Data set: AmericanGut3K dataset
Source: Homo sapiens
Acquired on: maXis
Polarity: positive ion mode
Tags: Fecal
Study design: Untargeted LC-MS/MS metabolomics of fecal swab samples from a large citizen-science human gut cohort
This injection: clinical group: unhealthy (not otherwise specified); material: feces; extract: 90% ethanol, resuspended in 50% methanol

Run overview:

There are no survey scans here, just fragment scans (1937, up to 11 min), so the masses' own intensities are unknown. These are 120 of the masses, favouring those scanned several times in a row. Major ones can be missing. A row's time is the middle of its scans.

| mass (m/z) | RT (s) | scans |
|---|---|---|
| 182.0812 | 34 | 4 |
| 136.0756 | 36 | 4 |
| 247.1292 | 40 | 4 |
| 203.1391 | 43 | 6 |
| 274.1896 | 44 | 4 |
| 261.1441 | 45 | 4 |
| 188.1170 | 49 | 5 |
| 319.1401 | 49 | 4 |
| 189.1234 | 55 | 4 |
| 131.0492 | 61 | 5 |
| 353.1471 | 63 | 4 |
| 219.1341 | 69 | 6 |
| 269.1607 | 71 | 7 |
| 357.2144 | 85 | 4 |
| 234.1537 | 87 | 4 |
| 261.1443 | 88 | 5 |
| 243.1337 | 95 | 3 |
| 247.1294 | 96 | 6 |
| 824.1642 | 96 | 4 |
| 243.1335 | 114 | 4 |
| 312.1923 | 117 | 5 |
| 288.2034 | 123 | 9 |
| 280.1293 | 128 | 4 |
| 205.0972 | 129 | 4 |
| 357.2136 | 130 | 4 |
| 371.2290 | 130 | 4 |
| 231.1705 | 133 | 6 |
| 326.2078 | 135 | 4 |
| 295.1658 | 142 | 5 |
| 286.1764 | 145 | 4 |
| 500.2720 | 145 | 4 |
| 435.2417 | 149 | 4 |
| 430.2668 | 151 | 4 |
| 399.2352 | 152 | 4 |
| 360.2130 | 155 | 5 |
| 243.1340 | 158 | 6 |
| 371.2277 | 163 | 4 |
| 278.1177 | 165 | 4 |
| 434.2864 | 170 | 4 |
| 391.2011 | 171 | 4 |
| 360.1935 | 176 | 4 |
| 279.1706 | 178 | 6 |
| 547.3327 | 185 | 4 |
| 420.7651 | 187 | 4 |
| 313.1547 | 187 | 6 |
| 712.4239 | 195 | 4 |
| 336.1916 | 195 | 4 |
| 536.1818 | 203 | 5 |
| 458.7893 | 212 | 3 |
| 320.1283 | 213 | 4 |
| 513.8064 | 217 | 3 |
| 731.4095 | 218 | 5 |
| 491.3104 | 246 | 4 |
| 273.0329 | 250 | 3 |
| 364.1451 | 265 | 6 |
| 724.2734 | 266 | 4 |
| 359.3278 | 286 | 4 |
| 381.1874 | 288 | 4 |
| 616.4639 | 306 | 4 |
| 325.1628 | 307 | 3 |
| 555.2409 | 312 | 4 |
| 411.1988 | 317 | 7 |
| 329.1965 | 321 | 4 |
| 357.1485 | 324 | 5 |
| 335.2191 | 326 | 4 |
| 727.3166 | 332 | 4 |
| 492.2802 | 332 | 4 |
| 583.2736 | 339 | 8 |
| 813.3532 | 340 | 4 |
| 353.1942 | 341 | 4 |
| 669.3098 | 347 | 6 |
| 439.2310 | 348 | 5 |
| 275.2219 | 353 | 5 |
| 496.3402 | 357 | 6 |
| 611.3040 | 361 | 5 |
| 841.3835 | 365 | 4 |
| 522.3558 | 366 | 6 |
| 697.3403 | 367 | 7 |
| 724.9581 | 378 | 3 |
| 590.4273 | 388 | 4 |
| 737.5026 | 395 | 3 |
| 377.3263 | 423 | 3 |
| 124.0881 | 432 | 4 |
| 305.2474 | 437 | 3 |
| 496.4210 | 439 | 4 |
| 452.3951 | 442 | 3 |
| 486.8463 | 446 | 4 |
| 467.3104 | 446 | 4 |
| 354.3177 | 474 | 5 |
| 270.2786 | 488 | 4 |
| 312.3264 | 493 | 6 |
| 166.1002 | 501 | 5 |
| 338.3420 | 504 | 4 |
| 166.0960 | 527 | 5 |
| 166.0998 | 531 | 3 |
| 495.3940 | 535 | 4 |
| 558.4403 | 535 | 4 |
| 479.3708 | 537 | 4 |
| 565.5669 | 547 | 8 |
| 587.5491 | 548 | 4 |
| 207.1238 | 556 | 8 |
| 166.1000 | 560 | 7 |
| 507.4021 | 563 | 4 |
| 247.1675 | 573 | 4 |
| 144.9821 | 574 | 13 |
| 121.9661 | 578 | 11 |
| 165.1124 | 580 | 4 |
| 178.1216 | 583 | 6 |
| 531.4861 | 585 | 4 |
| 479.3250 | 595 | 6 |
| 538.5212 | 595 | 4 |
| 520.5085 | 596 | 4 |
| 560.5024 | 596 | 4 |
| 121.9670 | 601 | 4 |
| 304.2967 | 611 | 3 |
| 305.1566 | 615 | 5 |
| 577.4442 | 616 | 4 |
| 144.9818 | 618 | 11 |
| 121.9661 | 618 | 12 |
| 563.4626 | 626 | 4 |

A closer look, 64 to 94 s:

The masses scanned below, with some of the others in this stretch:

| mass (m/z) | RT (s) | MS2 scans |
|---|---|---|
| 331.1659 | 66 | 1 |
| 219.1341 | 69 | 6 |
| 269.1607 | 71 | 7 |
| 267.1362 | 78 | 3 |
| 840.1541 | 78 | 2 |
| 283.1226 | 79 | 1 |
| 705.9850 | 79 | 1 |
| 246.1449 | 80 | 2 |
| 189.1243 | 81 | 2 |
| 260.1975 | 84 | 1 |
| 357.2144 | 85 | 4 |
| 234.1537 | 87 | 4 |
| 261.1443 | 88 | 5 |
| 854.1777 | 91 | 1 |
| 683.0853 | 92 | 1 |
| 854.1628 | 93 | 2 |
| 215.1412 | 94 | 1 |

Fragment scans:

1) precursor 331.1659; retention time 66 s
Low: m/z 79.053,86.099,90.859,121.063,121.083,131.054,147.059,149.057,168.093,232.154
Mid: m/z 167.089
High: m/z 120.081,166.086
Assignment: The ion is C18H23N2O4+. Estimated probability 1.00.
Assigned peaks: 166.086 C9H12NO2+; 120.081 C8H10N+

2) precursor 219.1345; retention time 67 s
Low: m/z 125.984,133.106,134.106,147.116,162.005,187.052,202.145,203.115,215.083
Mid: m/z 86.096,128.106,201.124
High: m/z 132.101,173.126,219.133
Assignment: [M+H]+ of C9H18N2O4; a weak lead is Serylleucine, CC(C)CC(NC(=O)C(N)CO)C(=O)O or something close to it. Estimated probability 0.68.
Assigned peaks: 219.133 precursor; 201.124 C9H17N2O3+ (loss of H2O); 132.101 C6H14NO2+ (loss of C3H5NO2); 128.106 C7H14NO+ (loss of C2H5NO3); 86.096 C5H12N+

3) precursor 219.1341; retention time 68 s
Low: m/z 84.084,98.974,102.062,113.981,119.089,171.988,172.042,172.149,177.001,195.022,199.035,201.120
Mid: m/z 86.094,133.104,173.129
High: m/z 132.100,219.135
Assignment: The ion is C9H19N2O4+. A better scan would help confirm this.

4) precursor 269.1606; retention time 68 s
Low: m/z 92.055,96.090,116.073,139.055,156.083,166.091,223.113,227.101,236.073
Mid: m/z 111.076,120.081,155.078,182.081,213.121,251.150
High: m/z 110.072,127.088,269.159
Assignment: Ion C12H21N4O3+, likely [M+H]+ of C12H20N4O3; structure open. Estimated probability 0.82.
Structure candidates for C12H20N4O3 [M+H]+, most likely first: Histidinyl-Leucine, CC(C)CC(NC(=O)C(N)Cc1c[nH]cn1)C(=O)O (0.14); Histidinyl-Isoleucine, CCC(C)C(NC(=O)C(N)Cc1c[nH]cn1)C(=O)O (0.08); none of these (0.78)
Assigned peaks: 269.159 precursor; 251.150 C12H19N4O2+ (loss of H2O); 182.081 C9H12NO3+ (loss of C3H9N3); 120.081 C8H10N+; 110.072 C5H8N3+

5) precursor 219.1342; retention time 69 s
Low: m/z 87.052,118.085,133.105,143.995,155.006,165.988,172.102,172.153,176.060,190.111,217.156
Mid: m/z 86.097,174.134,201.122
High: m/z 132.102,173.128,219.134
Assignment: [M+H]+ of C9H18N2O4; a weak lead is Serylleucine, CC(C)CC(NC(=O)C(N)CO)C(=O)O or something close to it. A better scan would help confirm this. Estimated probability 0.59.
Structure candidates for C9H18N2O4 [M+H]+, most likely first: Serylleucine, CC(C)CC(NC(=O)C(N)CO)C(=O)O (0.39); none of these (0.61)
Assigned peaks: 219.134 precursor; 173.128 C8H17N2O2+ (loss of CH2O2); 132.102 C6H14NO2+ (loss of C3H5NO2); 118.085 C5H12NO2+; 86.097 C5H12N+

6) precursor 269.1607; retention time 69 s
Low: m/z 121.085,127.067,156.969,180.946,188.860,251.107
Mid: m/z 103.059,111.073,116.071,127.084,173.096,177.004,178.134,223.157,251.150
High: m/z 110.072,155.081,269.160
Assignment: Ion C12H21N4O3+, likely [M+H]+ of C12H20N4O3; structure open. Estimated probability 0.85.
Structure candidates for C12H20N4O3 [M+H]+, most likely first: Histidinyl-Isoleucine, CCC(C)C(NC(=O)C(N)Cc1c[nH]cn1)C(=O)O (0.06); Histidinyl-Leucine, CC(C)CC(NC(=O)C(N)Cc1c[nH]cn1)C(=O)O (0.06); none of these (0.88)
Assigned peaks: 269.160 precursor; 251.150 C12H19N4O2+ (loss of H2O); 223.157 C11H19N4O+ (loss of CH2O2); 178.134 C10H16N3+ (loss of C2H5NO3); 173.096 C10H11N3+•; 155.081 C7H11N2O2+; 116.071 C5H10NO2+; 110.072 C5H8N3+

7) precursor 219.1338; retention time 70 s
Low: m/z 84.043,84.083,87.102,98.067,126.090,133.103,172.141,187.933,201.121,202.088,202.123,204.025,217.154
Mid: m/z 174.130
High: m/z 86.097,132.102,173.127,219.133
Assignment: [M+H]+ of C9H18N2O4; a weak lead is Serylleucine, CC(C)CC(NC(=O)C(N)CO)C(=O)O or something close to it. A better scan would help confirm this. Estimated probability 0.59.
Structure candidates for C9H18N2O4 [M+H]+, most likely first: Serylleucine, CC(C)CC(NC(=O)C(N)CO)C(=O)O (0.39); none of these (0.61)
Assigned peaks: 219.133 precursor; 132.102 C6H14NO2+ (loss of C3H5NO2); 86.097 C5H12N+

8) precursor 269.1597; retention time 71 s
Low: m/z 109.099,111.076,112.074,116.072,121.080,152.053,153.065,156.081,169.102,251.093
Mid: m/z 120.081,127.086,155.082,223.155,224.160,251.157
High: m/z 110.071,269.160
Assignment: Ion C12H21N4O3+, likely [M+H]+ of C12H20N4O3; structure open. Estimated probability 0.80.
Structure candidates for C12H20N4O3 [M+H]+, most likely first: Histidinyl-Leucine, CC(C)CC(NC(=O)C(N)Cc1c[nH]cn1)C(=O)O (0.25); Histidinyl-Isoleucine, CCC(C)C(NC(=O)C(N)Cc1c[nH]cn1)C(=O)O (0.17); none of these (0.58)
Assigned peaks: 269.160 precursor; 223.155 C11H19N4O+ (loss of CH2O2); 156.081 C11H10N+; 155.082 C7H11N2O2+; 120.081 C8H10N+; 110.071 C5H8N3+

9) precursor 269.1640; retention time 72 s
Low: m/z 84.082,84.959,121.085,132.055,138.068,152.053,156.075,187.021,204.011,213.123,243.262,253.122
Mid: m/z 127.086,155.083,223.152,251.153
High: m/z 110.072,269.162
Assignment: Mass differences fit H2O to 251.153.

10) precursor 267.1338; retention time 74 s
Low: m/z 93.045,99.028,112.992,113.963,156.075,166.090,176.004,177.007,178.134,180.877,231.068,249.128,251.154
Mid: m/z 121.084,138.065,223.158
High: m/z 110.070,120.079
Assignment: Ion C13H19N2O4+, likely [M+H]+ of C13H18N2O4; structure open.

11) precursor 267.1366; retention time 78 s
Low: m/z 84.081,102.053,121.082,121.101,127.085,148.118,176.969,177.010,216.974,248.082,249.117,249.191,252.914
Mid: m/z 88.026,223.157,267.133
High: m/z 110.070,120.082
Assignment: Small ions: 120.082 C8H10N+, 84.081 C5H10N+. Often a marker: 120.082 (phenylalanine immonium); isomers are possible.

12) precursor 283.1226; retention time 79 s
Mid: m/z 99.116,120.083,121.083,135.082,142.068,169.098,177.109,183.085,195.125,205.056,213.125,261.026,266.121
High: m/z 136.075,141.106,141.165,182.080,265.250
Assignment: Small ions: 141.165 C10H21+.

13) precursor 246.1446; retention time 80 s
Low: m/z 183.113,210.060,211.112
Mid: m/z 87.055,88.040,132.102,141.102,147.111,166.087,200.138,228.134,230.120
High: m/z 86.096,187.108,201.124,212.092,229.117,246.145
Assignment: Ion C10H20N3O4+, likely [M+H]+ of C10H19N3O4; structure open. Estimated probability 0.96.
Assigned peaks: 246.145 precursor; 229.117 C10H17N2O4+ (loss of NH3); 228.134 C10H18N3O3+ (loss of H2O); 201.124 C9H17N2O3+ (loss of CH3NO); 200.138 C9H18N3O2+ (loss of CH2O2); 187.108 C8H15N2O3+ (loss of C2H5NO); 183.113 C9H15N2O2+ (loss of CH5NO2); 166.087 C9H12NO2+; 141.102 C7H13N2O+; 132.102 C6H14NO2+; 88.040 C3H6NO2+; 87.055 C3H7N2O+; 86.096 C5H12N+

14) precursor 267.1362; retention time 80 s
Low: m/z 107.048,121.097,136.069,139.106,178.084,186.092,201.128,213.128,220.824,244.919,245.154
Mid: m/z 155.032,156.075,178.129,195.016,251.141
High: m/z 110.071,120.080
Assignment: Small ions: 121.097 C4H13N2O2+, 110.071 C5H8N3+. Often a marker: 110.071 (histidine immonium); isomers are possible.

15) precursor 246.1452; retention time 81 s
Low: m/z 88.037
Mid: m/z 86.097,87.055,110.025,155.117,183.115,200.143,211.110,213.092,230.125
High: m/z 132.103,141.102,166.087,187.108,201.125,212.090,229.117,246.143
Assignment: Ion C10H20N3O4+, likely [M+H]+ of C10H19N3O4; structure open. Estimated probability 0.97.
Assigned peaks: 246.143 precursor; 229.117 C10H17N2O4+ (loss of NH3); 187.108 C8H15N2O3+ (loss of C2H5NO); 166.087 C9H12NO2+; 141.102 C7H13N2O+; 132.103 C6H14NO2+; 87.055 C3H7N2O+; 86.097 C5H12N+

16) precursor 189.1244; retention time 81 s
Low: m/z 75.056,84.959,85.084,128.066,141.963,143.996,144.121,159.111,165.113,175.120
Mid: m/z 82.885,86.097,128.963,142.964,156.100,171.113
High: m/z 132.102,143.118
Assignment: Likely Gly-Leu, CC(C)CC(NC(=O)CN)C(=O)O or a close isomer (C8H16N2O3, [M+H]+). A better scan would help confirm this. Estimated probability 0.70.
Assigned peaks: 171.113 C8H15N2O2+ (loss of H2O); 143.118 C7H15N2O+ (loss of CH2O2); 132.102 C6H14NO2+ (loss of C2H3NO); 86.097 C5H12N+; 75.056 C2H7N2O+

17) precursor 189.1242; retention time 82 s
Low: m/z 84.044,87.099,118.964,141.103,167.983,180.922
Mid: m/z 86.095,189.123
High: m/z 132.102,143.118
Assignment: Ion C8H17N2O3+, likely [M+H]+ of C8H16N2O3; structure open. Estimated probability 0.93.
Structure candidates for C8H16N2O3 [M+H]+, most likely first: Gly-Ile, CCC(C)C(NC(=O)CN)C(=O)O (0.15); Gly-Leu, CC(C)CC(NC(=O)CN)C(=O)O (0.12); none of these (0.73)
Assigned peaks: 189.123 precursor; 143.118 C7H15N2O+ (loss of CH2O2); 141.103 C7H13N2O+ (loss of CH4O2); 132.102 C6H14NO2+ (loss of C2H3NO)

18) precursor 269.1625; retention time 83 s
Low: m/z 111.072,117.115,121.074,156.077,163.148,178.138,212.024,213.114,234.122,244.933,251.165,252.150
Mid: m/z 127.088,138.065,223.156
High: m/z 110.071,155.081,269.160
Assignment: Ion formula probably C12H21N4O3+. A better scan would help confirm this. Estimated probability 0.65.
Structure candidates for C12H20N4O3 [M+H]+, most likely first: Histidinyl-Leucine, CC(C)CC(NC(=O)C(N)Cc1c[nH]cn1)C(=O)O (0.16); Histidinyl-Isoleucine, CCC(C)C(NC(=O)C(N)Cc1c[nH]cn1)C(=O)O (0.11); none of these (0.73)
Assigned peaks: 269.160 precursor; 223.156 C11H19N4O+ (loss of CH2O2); 156.077 C6H10N3O2+; 155.081 C7H11N2O2+; 110.071 C5H8N3+

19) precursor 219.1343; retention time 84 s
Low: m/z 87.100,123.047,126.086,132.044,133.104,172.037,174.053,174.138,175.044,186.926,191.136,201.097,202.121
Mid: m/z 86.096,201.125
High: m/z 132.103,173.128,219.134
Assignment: Ion formula probably C9H19N2O4+. A better scan would help confirm this.

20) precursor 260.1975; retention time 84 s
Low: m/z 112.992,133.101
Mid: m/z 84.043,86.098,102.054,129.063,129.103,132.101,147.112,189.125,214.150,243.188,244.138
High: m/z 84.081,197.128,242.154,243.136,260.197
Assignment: Small ions: 129.103 C6H13N2O+, 84.081 C5H10N+. Often a marker: 84.081 (lysine or pipecolate immonium); isomers are possible.

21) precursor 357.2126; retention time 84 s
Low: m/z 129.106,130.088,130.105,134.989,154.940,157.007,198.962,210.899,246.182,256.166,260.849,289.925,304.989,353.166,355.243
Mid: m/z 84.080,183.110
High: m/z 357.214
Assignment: Ion formula probably C16H29N4O5+. This spectrum alone may not be enough to confirm it.

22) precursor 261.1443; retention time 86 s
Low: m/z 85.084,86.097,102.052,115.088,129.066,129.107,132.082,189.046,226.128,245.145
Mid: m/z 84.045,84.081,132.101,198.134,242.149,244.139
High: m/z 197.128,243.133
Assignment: Ion C11H21N2O5+, likely [M+H]+ of C11H20N2O5; structure open. Estimated probability 0.95. Likely class: Carboxylic acids and derivatives.
Structure candidates for C11H20N2O5 [M+H]+, most likely first: Glu-Leu, CC(C)CC(NC(=O)C(N)CCC(=O)O)C(=O)O (0.17); glutamylisoleucine, CCC(C)C(NC(=O)C(N)CCC(=O)O)C(=O)O (0.14); gamma-Glutamylleucine, CC(C)CC(NC(=O)CCC(N)C(=O)O)C(=O)O (0.05); none of these (0.64)
Assigned peaks: 243.133 C11H19N2O4+ (loss of H2O); 197.128 C10H17N2O2+ (loss of CH2O2 + H2O); 132.101 C6H14NO2+; 132.082 C9H10N+; 129.066 C5H9N2O2+; 115.088 C5H11N2O+; 86.097 C5H12N+; 84.081 C5H10N+; 84.045 C4H6NO+

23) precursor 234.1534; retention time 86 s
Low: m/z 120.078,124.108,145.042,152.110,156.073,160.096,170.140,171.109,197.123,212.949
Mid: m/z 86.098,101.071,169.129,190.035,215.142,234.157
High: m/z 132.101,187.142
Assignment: No confident match or formula.

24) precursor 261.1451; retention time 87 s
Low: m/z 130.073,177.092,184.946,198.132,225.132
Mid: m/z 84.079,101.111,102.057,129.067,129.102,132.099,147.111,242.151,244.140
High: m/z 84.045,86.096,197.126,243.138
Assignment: The ion is C11H21N2O5+. A better scan would help confirm this.

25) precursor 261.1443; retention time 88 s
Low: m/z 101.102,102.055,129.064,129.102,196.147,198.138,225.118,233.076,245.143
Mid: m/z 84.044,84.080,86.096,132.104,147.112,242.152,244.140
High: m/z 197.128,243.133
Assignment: Ion C11H21N2O5+, likely [M+H]+ of C11H20N2O5; structure open. Estimated probability 0.95.
Structure candidates for C11H20N2O5 [M+H]+, most likely first: Glu-Leu, CC(C)CC(NC(=O)C(N)CCC(=O)O)C(=O)O (0.17); glutamylisoleucine, CCC(C)C(NC(=O)C(N)CCC(=O)O)C(=O)O (0.14); gamma-Glutamylleucine, CC(C)CC(NC(=O)CCC(N)C(=O)O)C(=O)O (0.05); none of these (0.64)
Assigned peaks: 243.133 C11H19N2O4+ (loss of H2O); 197.128 C10H17N2O2+ (loss of CH2O2 + H2O); 147.112 C6H15N2O2+; 129.102 C6H13N2O+; 102.055 C4H8NO2+; 86.096 C5H12N+; 84.080 C5H10N+; 84.044 C4H6NO+

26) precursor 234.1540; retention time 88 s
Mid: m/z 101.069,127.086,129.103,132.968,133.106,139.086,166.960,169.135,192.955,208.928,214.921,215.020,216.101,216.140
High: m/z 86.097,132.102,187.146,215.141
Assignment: Small ions: 86.097 C5H12N+. Often a marker: 86.097 (leucine or isoleucine immonium); isomers are possible.

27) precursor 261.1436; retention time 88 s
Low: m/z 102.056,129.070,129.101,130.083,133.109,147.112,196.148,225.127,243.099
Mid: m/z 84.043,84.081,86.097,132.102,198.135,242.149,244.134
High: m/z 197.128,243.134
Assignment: Ion C11H21N2O5+, likely [M+H]+ of C11H20N2O5; structure open. Estimated probability 0.96.
Structure candidates for C11H20N2O5 [M+H]+, most likely first: Glu-Leu, CC(C)CC(NC(=O)C(N)CCC(=O)O)C(=O)O (0.17); glutamylisoleucine, CCC(C)C(NC(=O)C(N)CCC(=O)O)C(=O)O (0.14); gamma-Glutamylleucine, CC(C)CC(NC(=O)CCC(N)C(=O)O)C(=O)O (0.05); none of these (0.64)
Assigned peaks: 243.134 C11H19N2O4+ (loss of H2O); 197.128 C10H17N2O2+ (loss of CH2O2 + H2O); 132.102 C6H14NO2+; 129.070 C10H9+; 102.056 C4H8NO2+; 86.097 C5H12N+; 84.081 C5H10N+

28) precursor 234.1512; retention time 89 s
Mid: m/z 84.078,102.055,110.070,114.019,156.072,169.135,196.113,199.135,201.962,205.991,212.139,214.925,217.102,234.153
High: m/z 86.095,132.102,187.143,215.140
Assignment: Small ions: 102.055 C4H8NO2+.

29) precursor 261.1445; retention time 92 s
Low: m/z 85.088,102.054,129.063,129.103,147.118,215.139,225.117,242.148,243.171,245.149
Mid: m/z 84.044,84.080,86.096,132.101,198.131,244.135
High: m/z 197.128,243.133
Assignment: Ion C11H21N2O5+, likely [M+H]+ of C11H20N2O5; structure open. Estimated probability 0.96. Likely class: Carboxylic acids and derivatives.
Structure candidates for C11H20N2O5 [M+H]+, most likely first: Glu-Leu, CC(C)CC(NC(=O)C(N)CCC(=O)O)C(=O)O (0.17); glutamylisoleucine, CCC(C)C(NC(=O)C(N)CCC(=O)O)C(=O)O (0.14); gamma-Glutamylleucine, CC(C)CC(NC(=O)CCC(N)C(=O)O)C(=O)O (0.05); none of these (0.64)
Assigned peaks: 243.133 C11H19N2O4+ (loss of H2O); 197.128 C10H17N2O2+ (loss of CH2O2 + H2O); 129.103 C6H13N2O+; 102.054 C4H8NO2+; 86.096 C5H12N+; 84.080 C5H10N+; 84.044 C4H6NO+

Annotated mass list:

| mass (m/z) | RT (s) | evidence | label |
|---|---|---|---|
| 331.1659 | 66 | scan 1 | C18H23N2O4+ |
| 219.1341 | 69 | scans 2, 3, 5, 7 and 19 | tentatively Serylleucine or an isomer, C9H18N2O4 [M+H]+ |
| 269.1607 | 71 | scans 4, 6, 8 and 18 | probably C12H20N4O3 [M+H]+ |
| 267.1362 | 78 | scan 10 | probably C13H18N2O4 [M+H]+ |
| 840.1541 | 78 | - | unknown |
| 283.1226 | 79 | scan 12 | unknown |
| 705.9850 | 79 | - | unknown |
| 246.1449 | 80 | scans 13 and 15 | probably C10H19N3O4 [M+H]+ |
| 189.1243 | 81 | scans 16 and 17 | likely Gly-Leu or an isomer, C8H16N2O3 [M+H]+ |
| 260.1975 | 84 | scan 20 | unknown |
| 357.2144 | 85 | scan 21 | tentatively C16H29N4O5+ |
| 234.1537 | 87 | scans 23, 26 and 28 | unknown |
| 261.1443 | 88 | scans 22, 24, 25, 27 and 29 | probably C11H20N2O5 [M+H]+ |
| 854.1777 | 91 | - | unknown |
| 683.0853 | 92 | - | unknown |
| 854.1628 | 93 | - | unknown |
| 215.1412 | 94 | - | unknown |